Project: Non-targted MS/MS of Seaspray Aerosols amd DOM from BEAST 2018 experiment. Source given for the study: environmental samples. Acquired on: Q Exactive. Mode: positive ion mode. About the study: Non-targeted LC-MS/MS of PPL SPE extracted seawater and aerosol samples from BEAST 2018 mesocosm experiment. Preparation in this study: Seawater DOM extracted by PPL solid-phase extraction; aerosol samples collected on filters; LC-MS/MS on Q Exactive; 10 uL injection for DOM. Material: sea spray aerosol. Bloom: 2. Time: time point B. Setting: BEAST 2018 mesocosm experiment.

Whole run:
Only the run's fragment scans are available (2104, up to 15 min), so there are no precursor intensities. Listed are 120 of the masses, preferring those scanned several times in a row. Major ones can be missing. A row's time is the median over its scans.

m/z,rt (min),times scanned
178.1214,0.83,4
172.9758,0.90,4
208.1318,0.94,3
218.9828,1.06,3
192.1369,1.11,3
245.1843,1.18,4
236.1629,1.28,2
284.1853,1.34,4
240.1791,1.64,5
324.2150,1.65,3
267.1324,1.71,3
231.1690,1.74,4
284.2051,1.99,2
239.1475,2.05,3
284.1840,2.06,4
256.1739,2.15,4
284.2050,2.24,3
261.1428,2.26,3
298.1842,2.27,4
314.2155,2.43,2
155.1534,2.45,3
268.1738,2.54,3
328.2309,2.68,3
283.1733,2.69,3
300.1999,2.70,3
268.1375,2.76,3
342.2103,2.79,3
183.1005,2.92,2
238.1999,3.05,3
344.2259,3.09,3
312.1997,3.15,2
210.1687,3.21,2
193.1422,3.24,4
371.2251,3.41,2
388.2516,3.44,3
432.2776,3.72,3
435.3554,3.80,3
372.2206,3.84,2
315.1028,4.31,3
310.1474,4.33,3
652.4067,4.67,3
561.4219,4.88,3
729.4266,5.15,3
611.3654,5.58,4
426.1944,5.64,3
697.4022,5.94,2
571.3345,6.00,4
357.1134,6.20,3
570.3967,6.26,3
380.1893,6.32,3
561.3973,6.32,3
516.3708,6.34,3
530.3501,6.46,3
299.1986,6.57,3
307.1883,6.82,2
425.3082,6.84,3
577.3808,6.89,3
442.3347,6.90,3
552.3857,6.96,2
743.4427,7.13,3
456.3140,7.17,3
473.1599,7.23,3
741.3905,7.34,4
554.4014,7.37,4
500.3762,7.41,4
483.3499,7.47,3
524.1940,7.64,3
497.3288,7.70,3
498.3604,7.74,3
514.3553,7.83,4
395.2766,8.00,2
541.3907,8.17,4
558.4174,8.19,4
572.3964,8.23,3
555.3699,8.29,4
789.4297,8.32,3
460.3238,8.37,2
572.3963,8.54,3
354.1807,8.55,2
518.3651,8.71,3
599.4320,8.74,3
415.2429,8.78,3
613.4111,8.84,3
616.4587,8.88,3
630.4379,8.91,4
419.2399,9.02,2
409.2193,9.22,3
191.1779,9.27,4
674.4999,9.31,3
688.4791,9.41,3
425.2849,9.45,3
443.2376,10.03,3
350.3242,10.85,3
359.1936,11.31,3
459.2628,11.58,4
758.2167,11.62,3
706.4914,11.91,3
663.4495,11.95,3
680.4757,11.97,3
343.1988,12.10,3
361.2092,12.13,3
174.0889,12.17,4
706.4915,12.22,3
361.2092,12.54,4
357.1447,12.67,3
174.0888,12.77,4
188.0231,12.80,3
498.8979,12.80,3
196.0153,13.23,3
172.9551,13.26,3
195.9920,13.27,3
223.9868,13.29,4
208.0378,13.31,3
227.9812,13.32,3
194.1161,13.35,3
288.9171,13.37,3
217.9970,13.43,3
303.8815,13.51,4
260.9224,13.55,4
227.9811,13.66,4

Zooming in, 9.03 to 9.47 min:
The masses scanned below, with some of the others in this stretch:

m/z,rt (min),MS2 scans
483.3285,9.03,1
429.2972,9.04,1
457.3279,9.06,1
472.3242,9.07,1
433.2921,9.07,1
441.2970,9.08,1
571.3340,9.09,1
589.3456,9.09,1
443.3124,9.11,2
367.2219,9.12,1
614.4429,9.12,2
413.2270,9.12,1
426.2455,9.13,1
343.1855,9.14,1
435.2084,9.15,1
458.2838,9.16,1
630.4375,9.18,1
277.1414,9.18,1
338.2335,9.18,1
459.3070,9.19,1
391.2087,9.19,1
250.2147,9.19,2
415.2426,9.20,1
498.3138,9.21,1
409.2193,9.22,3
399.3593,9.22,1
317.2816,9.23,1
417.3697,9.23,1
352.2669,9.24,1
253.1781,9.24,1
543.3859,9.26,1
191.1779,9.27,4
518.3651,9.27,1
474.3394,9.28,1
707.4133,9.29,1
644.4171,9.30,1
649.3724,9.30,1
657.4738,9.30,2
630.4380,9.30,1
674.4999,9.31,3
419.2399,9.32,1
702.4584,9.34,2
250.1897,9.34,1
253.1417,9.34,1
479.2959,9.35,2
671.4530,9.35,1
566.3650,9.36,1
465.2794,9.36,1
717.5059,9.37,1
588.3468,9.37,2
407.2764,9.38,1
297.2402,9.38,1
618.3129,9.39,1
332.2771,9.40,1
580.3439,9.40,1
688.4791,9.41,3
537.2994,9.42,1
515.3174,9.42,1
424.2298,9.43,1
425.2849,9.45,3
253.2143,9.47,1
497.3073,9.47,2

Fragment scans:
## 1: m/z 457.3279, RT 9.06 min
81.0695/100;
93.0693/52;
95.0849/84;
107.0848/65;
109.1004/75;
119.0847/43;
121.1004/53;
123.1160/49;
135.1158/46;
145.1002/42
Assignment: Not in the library, but it fragments like Ergosterol peroxide (CC(C)C(C)C=CC(C)C1CCC2C1(C)CCC1C23C=CC2(CC(O)CCC12C)OO3) offset by +27.9949 = +CO. That gives C29H44O4 ([M+H]+). The scaffold is a hypothesis.
Peak assignments:
  m/z 145.1002 C11H13+
  m/z 135.1158 C10H15+
  m/z 123.1160 C9H15+
  m/z 121.1004 C9H13+
  m/z 119.0847 C9H11+
  m/z 109.1004 C8H13+
  m/z 107.0848 C8H11+
  m/z 95.0849 C7H11+
  m/z 93.0693 C7H9+
  m/z 81.0695 C6H9+

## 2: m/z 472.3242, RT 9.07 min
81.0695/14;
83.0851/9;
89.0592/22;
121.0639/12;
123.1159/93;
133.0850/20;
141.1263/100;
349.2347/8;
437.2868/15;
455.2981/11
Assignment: C25H46NO7+; most likely C25H42O7 as [M+NH4]+. No structure assigned. (p = 0.97).
Peak assignments:
  m/z 455.2981 C25H43O7+ loss of NH3
  m/z 437.2868 C25H41O6+ loss of H2O + NH3
  m/z 141.1263 C9H17O+
  m/z 123.1159 C9H15+
  m/z 121.0639 C8H9O+
  m/z 83.0851 C6H11+
  m/z 81.0695 C6H9+

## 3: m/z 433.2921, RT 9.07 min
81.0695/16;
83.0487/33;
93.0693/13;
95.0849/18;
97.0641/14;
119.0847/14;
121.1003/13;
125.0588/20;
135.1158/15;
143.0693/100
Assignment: Ion formula C26H41O5+; adduct and structure open. (p = 1.00).
Peak assignments:
  m/z 143.0693 C7H11O3+
  m/z 135.1158 C10H15+
  m/z 125.0588 C7H9O2+
  m/z 121.1003 C9H13+
  m/z 119.0847 C9H11+
  m/z 97.0641 C6H9O+
  m/z 95.0849 C7H11+
  m/z 93.0693 C7H9+
  m/z 83.0487 C5H7O+
  m/z 81.0695 C6H9+

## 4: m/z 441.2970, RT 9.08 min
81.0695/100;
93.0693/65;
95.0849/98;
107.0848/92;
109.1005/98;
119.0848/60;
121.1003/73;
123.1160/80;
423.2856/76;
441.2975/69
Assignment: Ion formula C28H41O4+; adduct and structure open. (p = 0.98).
Peak assignments:
  m/z 441.2975 precursor
  m/z 423.2856 C28H39O3+ loss of H2O
  m/z 123.1160 C9H15+
  m/z 121.1003 C9H13+
  m/z 119.0848 C9H11+
  m/z 109.1005 C8H13+
  m/z 107.0848 C8H11+
  m/z 95.0849 C7H11+
  m/z 93.0693 C7H9+
  m/z 81.0695 C6H9+

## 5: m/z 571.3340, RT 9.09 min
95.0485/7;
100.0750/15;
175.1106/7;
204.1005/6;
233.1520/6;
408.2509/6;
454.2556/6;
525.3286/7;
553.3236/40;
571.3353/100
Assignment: The ion is best explained as C32H47N2O7+.
Peak assignments:
  m/z 571.3353 precursor
  m/z 553.3236 C32H45N2O6+ loss of H2O
  m/z 525.3286 C31H45N2O5+ loss of CH2O2
  m/z 454.2556 C27H36NO5+
  m/z 408.2509 C26H34NO3+
  m/z 233.1520 C15H21O2+
  m/z 204.1005 C12H14NO2+
  m/z 175.1106 C12H15O+
  m/z 100.0750 C5H10NO+
  m/z 95.0485 C6H7O+

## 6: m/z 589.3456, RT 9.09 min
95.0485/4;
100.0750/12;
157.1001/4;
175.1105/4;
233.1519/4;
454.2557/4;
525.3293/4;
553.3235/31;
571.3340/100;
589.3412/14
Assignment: Mass differences fit H2O to 571.3340, 2 H2O to 553.3235. Candidate ion formulas, none certain: C32H49N2O8+ 0.69. If right, neutral C32H48N2O8, [M+H]+. Under C32H49N2O8+: fragment formulas: 571.3340 C32H47N2O7+, 553.3235 C32H45N2O6+, 525.3293 C31H45N2O5+, 454.2557 C27H36NO5+, 233.1519 C15H21O2+, 175.1105 C12H15O+, 100.0750 C5H10NO+, 95.0485 C6H7O+. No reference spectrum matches.

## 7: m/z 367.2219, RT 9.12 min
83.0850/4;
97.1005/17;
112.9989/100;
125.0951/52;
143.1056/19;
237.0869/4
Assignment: Tentative composition C17H36O6P+. (p = 0.85).
Peak assignments:
  m/z 143.1056 C8H15O2+
  m/z 125.0951 C8H13O+
  m/z 112.9989 CH6O4P+
  m/z 97.1005 C7H13+

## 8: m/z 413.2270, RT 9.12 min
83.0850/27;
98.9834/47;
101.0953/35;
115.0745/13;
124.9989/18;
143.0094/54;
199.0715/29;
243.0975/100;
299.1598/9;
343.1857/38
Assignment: C18H38O8P+; most likely C18H37O8P as [M+H]+. No structure assigned. (p = 0.88). Likely class: Organic phosphoric acids and derivatives.
Peak assignments:
  m/z 343.1857 C14H32O7P+ loss of C4H6O
  m/z 299.1598 C12H28O6P+
  m/z 243.0975 C8H20O6P+
  m/z 199.0715 C6H16O5P+
  m/z 143.0094 C2H8O5P+
  m/z 124.9989 C2H6O4P+
  m/z 115.0745 C6H11O2+
  m/z 101.0953 C6H13O+
  m/z 98.9834 H4O4P+
  m/z 83.0850 C6H11+
Candidates for C18H37O8P [M+H]+, with the chance of each:
  bis(2-butoxyethyl) 2-(4-oxobutoxy)ethyl phosphate, CCCCOCCOP(=O)(OCCOCCCC)OCCOCCCC=O 7%
  CCCCOCCOP(=O)(OCCOCCCC)OCCOCCC(C)=O (in silico) 7%
  not listed 86%

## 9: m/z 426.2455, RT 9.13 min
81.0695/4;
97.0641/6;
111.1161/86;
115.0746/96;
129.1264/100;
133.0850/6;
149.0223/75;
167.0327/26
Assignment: C22H36NO7+; most likely C22H32O7 as [M+NH4]+. No structure assigned. (p = 0.87).
Peak assignments:
  m/z 167.0327 C8H7O4+
  m/z 149.0223 C8H5O3+
  m/z 133.0850 C6H13O3+
  m/z 129.1264 C8H17O+
  m/z 115.0746 C6H11O2+
  m/z 111.1161 C8H15+
  m/z 97.0641 C6H9O+

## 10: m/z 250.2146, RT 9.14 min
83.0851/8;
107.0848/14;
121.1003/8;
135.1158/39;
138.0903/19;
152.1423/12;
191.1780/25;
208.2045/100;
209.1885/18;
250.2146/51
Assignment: Ion formula C16H28NO+; adduct and structure open. (p = 0.99).
Peak assignments:
  m/z 250.2146 precursor
  m/z 209.1885 C14H25O+ loss of C2H3N
  m/z 208.2045 C14H26N+ loss of C2H2O
  m/z 191.1780 C14H23+ loss of C2H5NO
  m/z 152.1423 C10H18N+ loss of C6H10O
  m/z 138.0903 C8H12NO+
  m/z 135.1158 C10H15+
  m/z 121.1003 C9H13+
  m/z 107.0848 C8H11+
  m/z 83.0851 C6H11+

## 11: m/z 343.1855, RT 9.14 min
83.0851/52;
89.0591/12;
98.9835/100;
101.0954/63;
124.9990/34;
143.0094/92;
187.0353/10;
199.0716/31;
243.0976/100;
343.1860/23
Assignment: Tentatively bis(2-butoxyethyl) 2-hydroxyethyl phosphate, CCCCOCCOP(=O)(OCCO)OCCOCCCC or a related isomer (C14H31O7P, [M+H]+). (p = 0.52). Likely class: Organic phosphoric acids and derivatives.
Peak assignments:
  m/z 343.1860 precursor
  m/z 243.0976 C8H20O6P+
  m/z 199.0716 C6H16O5P+
  m/z 187.0353 C4H12O6P+
  m/z 143.0094 C2H8O5P+
  m/z 124.9990 C2H6O4P+
  m/z 101.0954 C6H13O+
  m/z 98.9835 H4O4P+
  m/z 89.0591 C4H9O2+
  m/z 83.0851 C6H11+
Candidates for C14H31O7P [M+H]+, with the chance of each:
  bis(2-butoxyethyl) 2-hydroxyethyl phosphate, CCCCOCCOP(=O)(OCCO)OCCOCCCC 37%
  CCCCOCCOCCOP(=O)(O)OCCOCCCC (in silico) 5%
  not listed 58%

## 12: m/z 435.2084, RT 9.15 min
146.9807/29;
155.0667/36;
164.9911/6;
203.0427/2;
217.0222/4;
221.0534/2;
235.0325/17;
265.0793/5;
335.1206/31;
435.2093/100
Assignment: Comes out with scan 8, and the two masses fit one molecule, C18H37O8P, as [M+H]+ there and [M+Na]+ here. That would make the ion C18H37NaO8P+.
Peak assignments:
  m/z 435.2093 precursor
  m/z 335.1206 C12H25NaO7P+
  m/z 235.0325 C6H13NaO6P+
  m/z 221.0534 C6H15NaO5P+
  m/z 217.0222 C6H11NaO5P+
  m/z 203.0427 C6H13NaO4P+
  m/z 164.9911 C2H7NaO5P+
  m/z 155.0667 C6H12NaO3+
  m/z 146.9807 C2H5NaO4P+

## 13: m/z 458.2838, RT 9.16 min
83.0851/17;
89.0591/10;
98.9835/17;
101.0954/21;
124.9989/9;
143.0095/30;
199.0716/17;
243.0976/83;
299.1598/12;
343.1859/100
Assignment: Small ions: 101.0954 C6H13O+, 89.0591 C4H9O2+, 83.0851 C6H11+. Formula: undetermined. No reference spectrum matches.

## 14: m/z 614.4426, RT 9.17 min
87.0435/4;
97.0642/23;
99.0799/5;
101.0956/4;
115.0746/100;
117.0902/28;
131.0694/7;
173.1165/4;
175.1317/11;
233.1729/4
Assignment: C30H64NO11+; most likely C30H60O11 as [M+NH4]+. No structure assigned. (p = 0.94).
Peak assignments:
  m/z 233.1729 C12H25O4+
  m/z 175.1317 C9H19O3+
  m/z 173.1165 C9H17O3+
  m/z 131.0694 C6H11O3+
  m/z 117.0902 C6H13O2+
  m/z 115.0746 C6H11O2+
  m/z 99.0799 C6H11O+
  m/z 97.0642 C6H9O+
Candidates for C30H60O11 [M+NH4]+, with the chance of each:
  CC(O)COC(C)COC(C)COC(C)COC(C)COC(C)COC(C)COC(C)COC(C)COCC1CO1 (in silico) 14%
  CC(CO)OCC(C)OCC(C)OCC(C)OCC(C)OCC(C)OCC(C)OCC(C)OCC(C)OCC1CO1 (in silico) 3%
  not listed 83%

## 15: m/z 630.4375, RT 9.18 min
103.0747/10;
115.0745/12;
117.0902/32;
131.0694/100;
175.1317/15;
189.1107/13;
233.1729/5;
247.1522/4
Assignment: C30H64NO12+; most likely C30H60O12 as [M+NH4]+. No structure assigned. A better scan would help confirm this. (p = 0.83).
Peak assignments:
  m/z 247.1522 C12H23O5+
  m/z 233.1729 C12H25O4+
  m/z 189.1107 C9H17O4+
  m/z 175.1317 C9H19O3+
  m/z 131.0694 C6H11O3+
  m/z 117.0902 C6H13O2+
  m/z 115.0745 C6H11O2+
  m/z 103.0747 C5H11O2+

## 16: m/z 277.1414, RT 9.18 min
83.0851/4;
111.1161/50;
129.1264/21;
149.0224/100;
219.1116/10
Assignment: Ion formula C16H21O4+; adduct and structure open. (p = 0.99).
Peak assignments:
  m/z 149.0224 C8H5O3+
  m/z 129.1264 C8H17O+
  m/z 111.1161 C8H15+
  m/z 83.0851 C6H11+
Candidates for C16H22O5 [M+H-H2O]+, with the chance of each:
  Mono(2-ethyl-5-hydroxyhexyl)phthalate, CCC(CCC(C)O)COC(=O)c1ccccc1C(=O)O 18%
  not listed 82%

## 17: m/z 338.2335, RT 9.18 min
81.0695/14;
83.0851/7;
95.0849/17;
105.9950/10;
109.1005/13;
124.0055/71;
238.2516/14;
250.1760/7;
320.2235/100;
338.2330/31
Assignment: C16H36NO4S+; most likely C16H35NO4S as [M+H]+. No structure assigned. (p = 0.99). Likely class: Organic sulfonic acids and derivatives.
Peak assignments:
  m/z 338.2330 precursor
  m/z 320.2235 C16H34NO3S+ loss of H2O
  m/z 238.2516 C16H32N+
  m/z 124.0055 C2H6NO3S+
  m/z 109.1005 C8H13+
  m/z 105.9950 C2H4NO2S+
  m/z 95.0849 C7H11+
  m/z 83.0851 C6H11+
  m/z 81.0695 C6H9+
Candidates for C16H35NO4S [M+H]+, with the chance of each:
  CCCCCCCCCCCCCC(O)C(N)CS(=O)(=O)O (in silico) 14%
  CCCCCCCCCCCCC(O)CC(N)CS(=O)(=O)O (in silico) 4%
  not listed 82%

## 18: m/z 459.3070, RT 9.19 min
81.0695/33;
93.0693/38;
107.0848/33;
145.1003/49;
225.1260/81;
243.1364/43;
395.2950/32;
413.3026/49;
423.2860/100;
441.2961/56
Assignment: Ion formula C28H43O5+; adduct and structure open. (p = 1.00).
Peak assignments:
  m/z 441.2961 C28H41O4+ loss of H2O
  m/z 423.2860 C28H39O3+ loss of 2 H2O
  m/z 413.3026 C27H41O3+ loss of CH2O2
  m/z 243.1364 C16H19O2+
  m/z 225.1260 C16H17O+
  m/z 145.1003 C11H13+
  m/z 107.0848 C8H11+
  m/z 93.0693 C7H9+
  m/z 81.0695 C6H9+

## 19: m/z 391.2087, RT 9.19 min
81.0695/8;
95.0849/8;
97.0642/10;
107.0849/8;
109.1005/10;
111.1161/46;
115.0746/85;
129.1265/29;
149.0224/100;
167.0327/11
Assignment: Appears at about the same time as scan 9, and the two masses fit one molecule, C22H32O7, as [M+NH4]+ there and [M+H-H2O]+ here. The ion is then C22H31O6+.
Peak assignments:
  m/z 167.0327 C8H7O4+
  m/z 149.0224 C8H5O3+
  m/z 129.1265 C8H17O+
  m/z 115.0746 C6H11O2+
  m/z 111.1161 C8H15+
  m/z 109.1005 C8H13+
  m/z 107.0849 C8H11+
  m/z 97.0642 C6H9O+
  m/z 95.0849 C7H11+
  m/z 81.0695 C6H9+

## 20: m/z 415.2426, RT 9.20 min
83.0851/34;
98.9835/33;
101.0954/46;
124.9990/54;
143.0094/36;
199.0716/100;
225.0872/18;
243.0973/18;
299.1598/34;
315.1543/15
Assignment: Likely bis(2-butoxyethyl) 2-(3-hydroxybutoxy)ethyl phosphate, CCCCOCCOP(=O)(OCCOCCCC)OCCOCCC(C)O or a close isomer (C18H39O8P, [M+H]+). (p = 0.80). Likely class: Organic phosphoric acids and derivatives.
Peak assignments:
  m/z 315.1543 C12H28O7P+
  m/z 299.1598 C12H28O6P+
  m/z 243.0973 C8H20O6P+
  m/z 225.0872 C8H18O5P+
  m/z 199.0716 C6H16O5P+
  m/z 143.0094 C2H8O5P+
  m/z 124.9990 C2H6O4P+
  m/z 101.0954 C6H13O+
  m/z 98.9835 H4O4P+
  m/z 83.0851 C6H11+

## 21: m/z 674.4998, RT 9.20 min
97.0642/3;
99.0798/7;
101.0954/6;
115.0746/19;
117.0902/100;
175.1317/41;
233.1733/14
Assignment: [M+NH4]+ of C33H68O12, probably PPG (11), CC(O)COC(C)COC(C)COC(C)COC(C)COC(C)COC(C)COC(C)COC(C)COC(C)COC(C)CO. (p = 0.71). Likely class: Organooxygen compounds.
Peak assignments:
  m/z 233.1733 C12H25O4+
  m/z 175.1317 C9H19O3+
  m/z 117.0902 C6H13O2+
  m/z 115.0746 C6H11O2+
  m/z 101.0954 C6H13O+
  m/z 99.0798 C6H11O+
Candidates for C33H68O12 [M+NH4]+, with the chance of each:
  PPG (11), CC(O)COC(C)COC(C)COC(C)COC(C)COC(C)COC(C)COC(C)COC(C)COC(C)COC(C)CO 71%
  not listed 29%

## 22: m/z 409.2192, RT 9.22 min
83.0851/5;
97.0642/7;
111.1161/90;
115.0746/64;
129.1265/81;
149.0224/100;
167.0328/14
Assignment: Appears at about the same time as scan 9, and the two masses fit one molecule, C22H32O7, as [M+NH4]+ there and [M+H]+ here. The ion is then C22H33O7+.
Peak assignments:
  m/z 167.0328 C8H7O4+
  m/z 149.0224 C8H5O3+
  m/z 129.1265 C8H17O+
  m/z 115.0746 C6H11O2+
  m/z 111.1161 C8H15+
  m/z 97.0642 C6H9O+
  m/z 83.0851 C6H11+

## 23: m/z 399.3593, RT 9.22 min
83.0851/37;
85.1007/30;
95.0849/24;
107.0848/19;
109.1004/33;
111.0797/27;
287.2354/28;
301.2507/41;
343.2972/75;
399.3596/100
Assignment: Ion formula C28H47O+; adduct and structure open. (p = 1.00). Likely class: Steroids and steroid derivatives.
Peak assignments:
  m/z 399.3596 precursor
  m/z 343.2972 C24H39O+ loss of C4H8
  m/z 301.2507 C21H33O+ loss of C7H14
  m/z 287.2354 C20H31O+
  m/z 111.0797 C7H11O+
  m/z 109.1004 C8H13+
  m/z 107.0848 C8H11+
  m/z 95.0849 C7H11+
  m/z 85.1007 C6H13+
  m/z 83.0851 C6H11+

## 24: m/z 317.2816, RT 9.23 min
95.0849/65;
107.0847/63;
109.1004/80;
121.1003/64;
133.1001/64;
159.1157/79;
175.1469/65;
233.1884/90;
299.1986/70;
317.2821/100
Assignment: Ion formula C22H37O+; adduct and structure open. (p = 0.93).
Peak assignments:
  m/z 317.2821 precursor
  m/z 233.1884 C16H25O+ loss of C6H12
  m/z 175.1469 C13H19+
  m/z 159.1157 C12H15+
  m/z 133.1001 C10H13+
  m/z 121.1003 C9H13+
  m/z 109.1004 C8H13+
  m/z 107.0847 C8H11+
  m/z 95.0849 C7H11+

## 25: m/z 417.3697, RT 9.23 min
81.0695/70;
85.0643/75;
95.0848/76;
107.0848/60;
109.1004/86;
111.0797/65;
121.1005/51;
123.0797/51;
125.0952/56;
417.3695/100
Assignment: Ion formula C28H49O2+; adduct and structure open. (p = 0.98).
Peak assignments:
  m/z 417.3695 precursor
  m/z 125.0952 C8H13O+
  m/z 123.0797 C8H11O+
  m/z 121.1005 C9H13+
  m/z 111.0797 C7H11O+
  m/z 109.1004 C8H13+
  m/z 107.0848 C8H11+
  m/z 95.0848 C7H11+
  m/z 85.0643 C5H9O+
  m/z 81.0695 C6H9+

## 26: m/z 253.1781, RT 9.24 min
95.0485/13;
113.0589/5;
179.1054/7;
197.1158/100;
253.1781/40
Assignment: C15H25O3+; most likely C15H24O3 as [M+H]+. No structure assigned. (p = 0.95).
Peak assignments:
  m/z 253.1781 precursor
  m/z 197.1158 C11H17O3+ loss of C4H8
  m/z 179.1054 C11H15O2+ loss of C4H10O
  m/z 113.0589 C6H9O2+
  m/z 95.0485 C6H7O+

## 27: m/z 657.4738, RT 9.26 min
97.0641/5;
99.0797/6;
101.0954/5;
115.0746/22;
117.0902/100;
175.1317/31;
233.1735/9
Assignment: Elutes with scan 21, and together they fit one molecule, C33H68O12, as [M+NH4]+ there and [M+H]+ here. [M+H]+ of C33H68O12, probably PPG (11), CC(O)COC(C)COC(C)COC(C)COC(C)COC(C)COC(C)COC(C)COC(C)COC(C)COC(C)CO. (p = 0.89).
Peak assignments:
  m/z 233.1735 C12H25O4+
  m/z 175.1317 C9H19O3+
  m/z 117.0902 C6H13O2+
  m/z 115.0746 C6H11O2+
  m/z 101.0954 C6H13O+
  m/z 99.0797 C6H11O+
  m/z 97.0641 C6H9O+
Candidates for C33H68O12 [M+H]+, with the chance of each:
  PPG (11), CC(O)COC(C)COC(C)COC(C)COC(C)COC(C)COC(C)COC(C)COC(C)COC(C)COC(C)CO 89%
  not listed 11%

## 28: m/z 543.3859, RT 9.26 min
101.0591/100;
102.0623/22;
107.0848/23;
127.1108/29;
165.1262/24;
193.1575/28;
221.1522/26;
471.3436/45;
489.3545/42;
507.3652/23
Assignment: C30H55O8+; most likely C30H54O8 as [M+H]+. No structure assigned. A better scan would help confirm this. (p = 0.86).
Peak assignments:
  m/z 507.3652 C30H51O6+ loss of 2 H2O
  m/z 489.3545 C30H49O5+ loss of 3 H2O
  m/z 471.3436 C30H47O4+
  m/z 221.1522 C14H21O2+
  m/z 193.1575 C13H21O+
  m/z 165.1262 C11H17O+
  m/z 127.1108 C8H15O+
  m/z 107.0848 C8H11+
  m/z 101.0591 C5H9O2+

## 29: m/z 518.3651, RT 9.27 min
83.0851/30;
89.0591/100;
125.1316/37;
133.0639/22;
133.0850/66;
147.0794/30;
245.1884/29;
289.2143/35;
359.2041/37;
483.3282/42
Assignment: C27H52NO8+; most likely C27H48O8 as [M+NH4]+. No structure assigned. (p = 0.98).
Peak assignments:
  m/z 483.3282 C27H47O7+ loss of H2O + NH3
  m/z 359.2041 C18H31O7+
  m/z 245.1884 C17H25O+
  m/z 147.0794 C10H11O+
  m/z 133.0639 C9H9O+
  m/z 125.1316 C9H17+
  m/z 83.0851 C6H11+

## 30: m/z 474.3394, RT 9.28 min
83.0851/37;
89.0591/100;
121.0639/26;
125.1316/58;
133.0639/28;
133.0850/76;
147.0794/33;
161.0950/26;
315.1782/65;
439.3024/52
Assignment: C25H48NO7+; most likely C25H44O7 as [M+NH4]+. No structure assigned. (p = 0.98). Likely class: Benzene and substituted derivatives.
Peak assignments:
  m/z 439.3024 C25H43O6+ loss of H2O + NH3
  m/z 315.1782 C16H27O6+
  m/z 161.0950 C11H13O+
  m/z 147.0794 C10H11O+
  m/z 133.0639 C9H9O+
  m/z 125.1316 C9H17+
  m/z 121.0639 C8H9O+
  m/z 83.0851 C6H11+

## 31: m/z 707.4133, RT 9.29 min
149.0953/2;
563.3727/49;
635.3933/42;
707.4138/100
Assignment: C33H64NaO14+; most likely C33H64O14 as [M+Na]+. No structure assigned. (p = 0.84). Likely class: Carboxylic acids and derivatives. Another ion of the same compound would help confirm this.
Peak assignments:
  m/z 707.4138 precursor
  m/z 635.3933 C30H60NaO12+ loss of C3H4O2
  m/z 563.3727 C27H56NaO10+

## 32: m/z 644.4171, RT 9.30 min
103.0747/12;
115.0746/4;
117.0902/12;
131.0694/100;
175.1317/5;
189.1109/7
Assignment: C30H62NO13+; most likely C30H58O13 as [M+NH4]+. No structure assigned. (p = 0.98). Likely class: Carboxylic acids and derivatives.
Peak assignments:
  m/z 189.1109 C9H17O4+
  m/z 175.1317 C9H19O3+
  m/z 131.0694 C6H11O3+
  m/z 117.0902 C6H13O2+
  m/z 103.0747 C5H11O2+

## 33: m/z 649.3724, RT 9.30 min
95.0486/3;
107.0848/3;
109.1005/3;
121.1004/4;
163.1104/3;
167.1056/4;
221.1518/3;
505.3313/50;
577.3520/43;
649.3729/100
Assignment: Appears at about the same time as scan 32, and together they fit one molecule, C30H58O13, as [M+NH4]+ there and [M+Na]+ here. So this ion is probably C30H58NaO13+.
Peak assignments:
  m/z 649.3729 precursor
  m/z 577.3520 C27H54NaO11+ loss of C3H4O2
  m/z 505.3313 C24H50NaO9+
  m/z 221.1518 C14H21O2+
  m/z 167.1056 C10H15O2+
  m/z 163.1104 C11H15O+
  m/z 121.1004 C9H13+
  m/z 109.1005 C8H13+
  m/z 107.0848 C8H11+
  m/z 95.0486 C6H7O+

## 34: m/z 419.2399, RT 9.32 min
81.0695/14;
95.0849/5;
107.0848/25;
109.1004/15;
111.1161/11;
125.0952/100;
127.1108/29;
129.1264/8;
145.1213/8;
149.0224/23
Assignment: Tentative composition C24H35O6+. (p = 0.85).
Peak assignments:
  m/z 149.0224 C8H5O3+
  m/z 145.1213 C8H17O2+
  m/z 129.1264 C8H17O+
  m/z 127.1108 C8H15O+
  m/z 125.0952 C8H13O+
  m/z 111.1161 C8H15+
  m/z 109.1004 C8H13+
  m/z 107.0848 C8H11+
  m/z 95.0849 C7H11+
  m/z 81.0695 C6H9+

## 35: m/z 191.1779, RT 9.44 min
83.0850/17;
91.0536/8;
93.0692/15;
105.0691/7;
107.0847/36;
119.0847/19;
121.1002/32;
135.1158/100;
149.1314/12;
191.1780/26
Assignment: Ion formula C14H23+; adduct and structure open. May be an in-source fragment. (p = 1.00).
Peak assignments:
  m/z 191.1780 precursor
  m/z 149.1314 C11H17+ loss of C3H6
  m/z 135.1158 C10H15+ loss of C4H8
  m/z 121.1002 C9H13+ loss of C5H10
  m/z 119.0847 C9H11+ loss of C5H12
  m/z 107.0847 C8H11+ loss of C6H12
  m/z 105.0691 C8H9+ loss of C6H14
  m/z 93.0692 C7H9+ loss of C7H14
  m/z 91.0536 C7H7+
  m/z 83.0850 C6H11+

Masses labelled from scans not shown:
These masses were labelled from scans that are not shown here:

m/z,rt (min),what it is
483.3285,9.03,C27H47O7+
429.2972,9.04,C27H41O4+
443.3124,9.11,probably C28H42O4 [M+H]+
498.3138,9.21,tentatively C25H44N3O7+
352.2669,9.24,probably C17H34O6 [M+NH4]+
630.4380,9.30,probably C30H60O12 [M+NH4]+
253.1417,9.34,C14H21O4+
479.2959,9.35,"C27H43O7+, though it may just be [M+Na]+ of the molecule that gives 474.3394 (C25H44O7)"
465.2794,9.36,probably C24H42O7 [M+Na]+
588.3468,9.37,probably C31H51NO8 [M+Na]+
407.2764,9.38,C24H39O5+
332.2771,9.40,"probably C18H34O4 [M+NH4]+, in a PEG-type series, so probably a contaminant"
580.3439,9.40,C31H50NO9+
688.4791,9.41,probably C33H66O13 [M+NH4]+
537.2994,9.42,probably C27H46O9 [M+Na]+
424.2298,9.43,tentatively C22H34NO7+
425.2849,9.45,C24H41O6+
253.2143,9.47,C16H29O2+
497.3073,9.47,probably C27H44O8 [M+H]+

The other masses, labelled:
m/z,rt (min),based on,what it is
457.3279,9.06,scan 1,probably C29H44O4 [M+H]+
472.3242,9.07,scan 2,probably C25H42O7 [M+NH4]+
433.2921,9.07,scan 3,C26H41O5+
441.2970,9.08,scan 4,C28H41O4+
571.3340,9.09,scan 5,C32H47N2O7+
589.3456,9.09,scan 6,unknown
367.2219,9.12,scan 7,tentatively C17H36O6P+
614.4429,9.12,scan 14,probably C30H60O11 [M+NH4]+
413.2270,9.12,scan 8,probably C18H37O8P [M+H]+
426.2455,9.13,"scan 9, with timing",probably [M+NH4]+ of the molecule that gives 409.2193 (C22H32O7)
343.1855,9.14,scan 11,"tentatively bis(2-butoxyethyl) 2-hydroxyethyl phosphate or an isomer, C14H31O7P [M+H]+, usually a lab contaminant"
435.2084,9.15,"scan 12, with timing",probably [M+Na]+ of the molecule that gives 413.2270 (C18H37O8P)
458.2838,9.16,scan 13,unknown
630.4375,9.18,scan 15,probably C30H60O12 [M+NH4]+
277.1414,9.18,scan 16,C16H21O4+
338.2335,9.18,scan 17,probably C16H35NO4S [M+H]+
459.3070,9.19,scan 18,C28H43O5+
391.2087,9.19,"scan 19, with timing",probably [M+H-H2O]+ of the molecule that gives 409.2193 (C22H32O7)
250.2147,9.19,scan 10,C16H28NO+
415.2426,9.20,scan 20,"likely bis(2-butoxyethyl) 2-(3-hydroxybutoxy)ethyl phosphate or an isomer, C18H39O8P [M+H]+, usually a lab contaminant"
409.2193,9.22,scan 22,probably C22H32O7 [M+H]+
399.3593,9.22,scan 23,C28H47O+
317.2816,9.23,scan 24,C22H37O+
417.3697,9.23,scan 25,C28H49O2+
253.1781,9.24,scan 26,probably C15H24O3 [M+H]+
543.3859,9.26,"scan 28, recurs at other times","probably C30H54O8 [M+H]+ (perhaps background, or a peak's tail)"
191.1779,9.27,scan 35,C14H23+
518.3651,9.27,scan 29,probably C27H48O8 [M+NH4]+
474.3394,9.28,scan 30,probably C25H44O7 [M+NH4]+
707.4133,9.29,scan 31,probably C33H64O14 [M+Na]+
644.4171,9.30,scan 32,probably C30H58O13 [M+NH4]+
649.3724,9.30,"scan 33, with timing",probably [M+Na]+ of the molecule that gives 644.4171 (C30H58O13)
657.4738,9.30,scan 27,"likely PPG (11), C33H68O12 [M+H]+, usually a lab contaminant"
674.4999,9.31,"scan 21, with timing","probably [M+NH4]+ of the molecule that gives 657.4738 (likely PPG (11)), usually a lab contaminant"
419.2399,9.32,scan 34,tentatively C24H35O6+
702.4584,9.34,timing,probably [M+NH4]+ of the molecule that gives 707.4133 (C33H64O14)
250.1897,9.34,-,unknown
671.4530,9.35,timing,probably [M+H]+ of the molecule that gives 688.4791 (C33H66O13)
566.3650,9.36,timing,probably [M+H]+ of the molecule that gives 588.3468 (C31H51NO8)
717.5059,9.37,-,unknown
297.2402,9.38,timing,"probably [M+H-H2O]+ of the molecule that gives 332.2771 (C18H34O4), in a PEG-type series, so probably a contaminant"
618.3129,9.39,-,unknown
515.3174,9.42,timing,probably [M+H]+ of the molecule that gives 537.2994 (C27H46O9)

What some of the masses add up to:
- At 9.12 min, 2 masses probably come from one molecule, C18H37O8P: 413.2270 [M+H]+ and 435.2084 [M+Na]+.
- At 9.22 min, 3 masses probably come from one molecule, C22H32O7: 409.2193 [M+H]+, 426.2455 [M+NH4]+ and 391.2087 [M+H-H2O]+.
- At 9.29 min, 2 masses probably come from one molecule, C33H64O14: 707.4133 [M+Na]+ and 702.4584 [M+NH4]+.
- At 9.30 min, 2 masses probably come from one molecule, C30H58O13: 644.4171 [M+NH4]+ and 649.3724 [M+Na]+.
- At 9.30 min, 2 masses probably come from one molecule, likely PPG (11) (C33H68O12), usually a lab contaminant: 657.4738 [M+H]+ and 674.4999 [M+NH4]+.
- At 9.37 min, 2 masses probably come from one molecule, C31H51NO8: 588.3468 [M+Na]+ and 566.3650 [M+H]+.
- At 9.40 min, 2 masses probably come from one molecule, C18H34O4, in a PEG-type series, so probably a contaminant: 332.2771 [M+NH4]+ and 297.2402 [M+H-H2O]+.
- At 9.41 min, 2 masses probably come from one molecule, C33H66O13: 688.4791 [M+NH4]+ and 671.4530 [M+H]+.
- At 9.42 min, 2 masses probably come from one molecule, C27H46O9: 537.2994 [M+Na]+ and 515.3174 [M+H]+.